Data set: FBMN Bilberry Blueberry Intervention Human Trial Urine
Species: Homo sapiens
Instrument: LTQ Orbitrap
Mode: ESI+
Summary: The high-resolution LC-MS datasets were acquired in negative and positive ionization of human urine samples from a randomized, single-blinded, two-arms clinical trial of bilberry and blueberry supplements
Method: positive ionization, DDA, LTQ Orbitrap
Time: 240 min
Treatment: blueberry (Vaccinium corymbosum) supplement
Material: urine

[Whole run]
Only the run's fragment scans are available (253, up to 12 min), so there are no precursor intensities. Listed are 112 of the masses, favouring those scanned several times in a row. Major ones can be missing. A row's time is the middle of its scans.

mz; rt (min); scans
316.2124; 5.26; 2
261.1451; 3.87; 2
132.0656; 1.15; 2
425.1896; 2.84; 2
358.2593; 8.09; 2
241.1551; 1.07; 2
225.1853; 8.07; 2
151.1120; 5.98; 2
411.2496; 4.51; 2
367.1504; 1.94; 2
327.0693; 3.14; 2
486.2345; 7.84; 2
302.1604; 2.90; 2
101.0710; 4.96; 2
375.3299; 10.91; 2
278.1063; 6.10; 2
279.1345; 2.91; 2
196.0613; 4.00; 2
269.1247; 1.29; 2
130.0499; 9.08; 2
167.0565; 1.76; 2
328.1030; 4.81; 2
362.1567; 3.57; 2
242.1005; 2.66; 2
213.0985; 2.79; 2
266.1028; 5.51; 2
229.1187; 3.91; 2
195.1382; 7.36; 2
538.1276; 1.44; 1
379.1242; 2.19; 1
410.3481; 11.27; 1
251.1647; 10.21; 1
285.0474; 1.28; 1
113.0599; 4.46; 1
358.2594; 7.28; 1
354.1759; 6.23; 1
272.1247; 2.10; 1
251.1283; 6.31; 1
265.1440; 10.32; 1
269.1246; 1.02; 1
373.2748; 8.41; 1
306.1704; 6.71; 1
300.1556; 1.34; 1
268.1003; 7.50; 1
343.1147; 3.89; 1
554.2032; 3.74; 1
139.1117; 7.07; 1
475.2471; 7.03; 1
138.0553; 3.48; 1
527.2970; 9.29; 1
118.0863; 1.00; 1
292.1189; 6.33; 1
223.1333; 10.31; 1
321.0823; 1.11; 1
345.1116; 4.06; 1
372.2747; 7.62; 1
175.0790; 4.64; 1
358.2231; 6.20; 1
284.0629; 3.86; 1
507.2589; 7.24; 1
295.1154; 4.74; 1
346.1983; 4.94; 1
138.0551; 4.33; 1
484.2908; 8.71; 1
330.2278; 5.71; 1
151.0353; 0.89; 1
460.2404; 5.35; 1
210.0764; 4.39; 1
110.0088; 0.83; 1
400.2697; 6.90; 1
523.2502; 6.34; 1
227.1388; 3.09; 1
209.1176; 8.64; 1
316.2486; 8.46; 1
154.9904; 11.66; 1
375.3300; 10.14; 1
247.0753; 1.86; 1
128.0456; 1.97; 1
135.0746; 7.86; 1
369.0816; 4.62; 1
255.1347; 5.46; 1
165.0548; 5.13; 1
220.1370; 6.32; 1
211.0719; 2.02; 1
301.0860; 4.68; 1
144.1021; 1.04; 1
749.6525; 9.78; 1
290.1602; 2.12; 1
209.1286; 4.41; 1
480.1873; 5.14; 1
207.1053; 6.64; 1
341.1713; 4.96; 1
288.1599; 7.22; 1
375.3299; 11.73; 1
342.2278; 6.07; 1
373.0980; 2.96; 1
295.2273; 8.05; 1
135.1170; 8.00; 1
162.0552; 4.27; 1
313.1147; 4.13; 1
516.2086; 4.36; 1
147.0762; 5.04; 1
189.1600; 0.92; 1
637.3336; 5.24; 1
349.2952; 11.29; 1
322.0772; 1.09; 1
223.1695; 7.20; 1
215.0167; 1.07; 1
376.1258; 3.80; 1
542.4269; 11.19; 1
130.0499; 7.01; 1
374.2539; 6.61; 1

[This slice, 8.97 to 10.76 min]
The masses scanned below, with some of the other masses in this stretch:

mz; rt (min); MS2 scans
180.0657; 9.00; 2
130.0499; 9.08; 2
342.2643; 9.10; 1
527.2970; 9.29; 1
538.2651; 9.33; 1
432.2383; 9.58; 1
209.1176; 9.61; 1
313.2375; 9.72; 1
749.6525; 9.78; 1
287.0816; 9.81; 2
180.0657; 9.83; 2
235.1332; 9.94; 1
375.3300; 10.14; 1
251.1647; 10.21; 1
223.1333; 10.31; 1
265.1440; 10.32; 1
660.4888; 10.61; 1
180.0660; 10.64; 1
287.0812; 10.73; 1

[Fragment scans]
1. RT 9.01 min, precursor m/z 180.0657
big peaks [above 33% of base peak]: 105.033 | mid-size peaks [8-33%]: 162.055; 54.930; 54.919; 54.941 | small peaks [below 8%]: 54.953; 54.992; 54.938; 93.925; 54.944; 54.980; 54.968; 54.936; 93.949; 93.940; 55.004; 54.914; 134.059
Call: Tentatively Hippuric acid, O=C(O)CNC(=O)c1ccccc1 or a related isomer (C9H9NO3, [M+H]+).
Assigned peaks:
162.055 C9H8NO2+ (H2O lost)
134.059 C8H8NO+ (CH2O2 lost)
105.033 C7H5O+ (C2H5NO2 lost)

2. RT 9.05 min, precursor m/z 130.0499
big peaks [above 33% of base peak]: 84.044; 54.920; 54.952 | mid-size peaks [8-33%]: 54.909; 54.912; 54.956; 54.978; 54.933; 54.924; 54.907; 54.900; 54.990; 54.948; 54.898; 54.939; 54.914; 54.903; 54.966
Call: Ion C5H8NO3+, likely [M+H]+ of C5H7NO3; structure open. Much of the strong signal is not assigned to this ion.

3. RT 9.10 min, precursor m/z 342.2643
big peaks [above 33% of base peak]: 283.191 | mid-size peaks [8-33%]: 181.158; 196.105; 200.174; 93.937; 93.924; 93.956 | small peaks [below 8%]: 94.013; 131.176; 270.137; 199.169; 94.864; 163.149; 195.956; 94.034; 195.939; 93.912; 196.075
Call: Tentative composition C19H36NO4+. Class: Fatty Acyls.
Assigned peaks:
283.191 C16H27O4+ (C3H9N lost)
199.169 C12H23O2+ (C7H13NO2 lost)
181.158 C12H21O+ (C7H15NO3 lost)
163.149 C12H19+ (C7H17NO4 lost)
94.013 CH4NO4+

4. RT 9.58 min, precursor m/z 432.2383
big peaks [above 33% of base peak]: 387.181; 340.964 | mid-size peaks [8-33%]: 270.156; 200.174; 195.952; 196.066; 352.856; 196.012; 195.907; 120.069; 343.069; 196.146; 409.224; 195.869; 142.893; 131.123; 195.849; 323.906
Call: Neutral losses: C2H7N to 387.181. No formula scored well. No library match.

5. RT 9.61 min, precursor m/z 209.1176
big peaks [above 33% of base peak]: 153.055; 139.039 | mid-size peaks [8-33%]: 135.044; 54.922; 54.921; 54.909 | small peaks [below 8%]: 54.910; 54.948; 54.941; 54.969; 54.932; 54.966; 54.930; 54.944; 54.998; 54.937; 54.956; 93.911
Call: Tentative composition C12H17O3+.
Possible structures for C12H16O3 [M+H]+ (probability):
Primin, CCCCCC1=CC(=O)C=C(OC)C1=O 0.10
other 0.90
Assigned peaks:
153.055 C8H9O3+ (C4H8 lost)
139.039 C7H7O3+ (C5H10 lost)
135.044 C8H7O2+ (C4H10O lost)

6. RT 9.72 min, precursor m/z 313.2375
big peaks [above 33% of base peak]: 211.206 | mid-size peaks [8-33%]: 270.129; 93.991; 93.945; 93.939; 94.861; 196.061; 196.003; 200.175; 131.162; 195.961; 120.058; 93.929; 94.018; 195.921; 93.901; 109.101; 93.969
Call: Tentative composition C18H33O4+. Much of the strong signal is not assigned to this ion.

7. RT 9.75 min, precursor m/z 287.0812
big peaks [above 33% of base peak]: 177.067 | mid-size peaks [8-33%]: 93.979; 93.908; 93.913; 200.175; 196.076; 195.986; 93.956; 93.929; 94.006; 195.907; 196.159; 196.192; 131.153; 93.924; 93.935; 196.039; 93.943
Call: Tentative composition C9H21O6P2+. This scan alone may not settle the call. Much of the strong signal is not assigned to this ion.

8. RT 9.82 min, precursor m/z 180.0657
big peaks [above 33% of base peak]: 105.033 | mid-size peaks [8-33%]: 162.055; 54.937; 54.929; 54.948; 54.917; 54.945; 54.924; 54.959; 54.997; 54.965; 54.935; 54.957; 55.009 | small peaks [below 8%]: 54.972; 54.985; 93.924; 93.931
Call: Tentatively Hippuric acid, O=C(O)CNC(=O)c1ccccc1 or a related isomer (C9H9NO3, [M+H]+).
Assigned peaks:
162.055 C9H8NO2+ (H2O lost)
105.033 C7H5O+ (C2H5NO2 lost)

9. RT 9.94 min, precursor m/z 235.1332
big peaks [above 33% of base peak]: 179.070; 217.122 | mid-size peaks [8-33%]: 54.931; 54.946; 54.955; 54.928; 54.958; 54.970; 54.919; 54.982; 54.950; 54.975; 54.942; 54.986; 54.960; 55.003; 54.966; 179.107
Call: Tentative composition C14H19O3+. Much of the strong signal is not assigned to this ion.

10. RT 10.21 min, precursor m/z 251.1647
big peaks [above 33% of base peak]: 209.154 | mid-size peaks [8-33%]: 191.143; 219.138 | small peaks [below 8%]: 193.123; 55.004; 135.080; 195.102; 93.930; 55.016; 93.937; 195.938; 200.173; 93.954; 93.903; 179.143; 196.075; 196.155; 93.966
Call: Tentative composition C15H23O3+.
Assigned peaks:
219.138 C14H19O2+ (CH4O lost)
209.154 C13H21O2+ (C2H2O lost)
193.123 C12H17O2+ (C3H6O lost)
191.143 C13H19O+ (C2H4O2 lost)
135.080 C9H11O+ (C6H12O2 lost)

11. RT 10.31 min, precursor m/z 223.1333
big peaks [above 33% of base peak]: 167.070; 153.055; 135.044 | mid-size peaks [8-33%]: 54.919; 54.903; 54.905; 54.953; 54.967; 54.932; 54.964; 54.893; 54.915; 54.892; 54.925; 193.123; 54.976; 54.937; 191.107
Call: Ion C13H19O3+, likely [M+H]+ of C13H18O3; structure open. This scan alone may not settle the call.
Assigned peaks:
193.123 C12H17O2+ (CH2O lost)
191.107 C12H15O2+ (CH4O lost)
167.070 C9H11O3+ (C4H8 lost)
153.055 C8H9O3+ (C5H10 lost)
135.044 C8H7O2+ (C5H12O lost)

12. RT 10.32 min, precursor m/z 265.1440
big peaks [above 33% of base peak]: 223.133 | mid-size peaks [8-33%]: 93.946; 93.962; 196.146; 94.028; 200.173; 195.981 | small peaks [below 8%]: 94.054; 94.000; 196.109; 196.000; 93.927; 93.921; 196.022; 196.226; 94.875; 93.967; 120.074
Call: Tentative composition C15H21O4+. This scan alone may not settle the call.
Assigned peaks:
223.133 C13H19O3+ (C2H2O lost)

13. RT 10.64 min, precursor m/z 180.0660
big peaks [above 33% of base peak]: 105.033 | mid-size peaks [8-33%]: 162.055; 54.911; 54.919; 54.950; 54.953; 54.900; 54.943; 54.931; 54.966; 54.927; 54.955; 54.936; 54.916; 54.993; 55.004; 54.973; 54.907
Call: [M+H]+ of C9H9NO3; probably Hippuric acid, O=C(O)CNC(=O)c1ccccc1 or a near isomer. Much of the strong signal is not assigned to this ion.

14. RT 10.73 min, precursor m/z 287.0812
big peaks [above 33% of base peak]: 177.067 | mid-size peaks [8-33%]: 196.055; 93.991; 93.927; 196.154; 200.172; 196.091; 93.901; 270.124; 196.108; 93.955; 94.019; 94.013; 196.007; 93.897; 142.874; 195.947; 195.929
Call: Tentative composition C9H21O6P2+. This scan alone may not settle the call.

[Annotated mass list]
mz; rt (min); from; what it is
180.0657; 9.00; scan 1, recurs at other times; tentatively Hippuric acid or an isomer, C9H9NO3 [M+H]+ (perhaps background, or a peak's tail)
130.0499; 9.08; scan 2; probably C5H7NO3 [M+H]+ (the spectrum may be mixed)
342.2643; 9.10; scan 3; tentatively C19H36NO4+
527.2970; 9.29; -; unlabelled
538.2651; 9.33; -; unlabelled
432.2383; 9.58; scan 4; unlabelled
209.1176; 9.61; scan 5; tentatively C12H17O3+
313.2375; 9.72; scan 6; tentatively C18H33O4+ (the spectrum may be mixed)
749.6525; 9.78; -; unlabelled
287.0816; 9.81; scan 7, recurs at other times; tentatively C9H21O6P2+ (the spectrum may be mixed) (perhaps background, or a peak's tail)
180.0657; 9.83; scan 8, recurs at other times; tentatively Hippuric acid or an isomer, C9H9NO3 [M+H]+ (perhaps background, or a peak's tail)
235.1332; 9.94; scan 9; tentatively C14H19O3+ (the spectrum may be mixed)
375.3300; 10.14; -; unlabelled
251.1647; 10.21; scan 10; tentatively C15H23O3+
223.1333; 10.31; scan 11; probably C13H18O3 [M+H]+
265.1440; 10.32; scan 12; tentatively C15H21O4+
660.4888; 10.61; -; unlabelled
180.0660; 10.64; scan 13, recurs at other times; likely Hippuric acid or an isomer, C9H9NO3 [M+H]+ (the spectrum may be mixed) (perhaps background, or a peak's tail)
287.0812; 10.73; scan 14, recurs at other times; tentatively C9H21O6P2+ (perhaps background, or a peak's tail)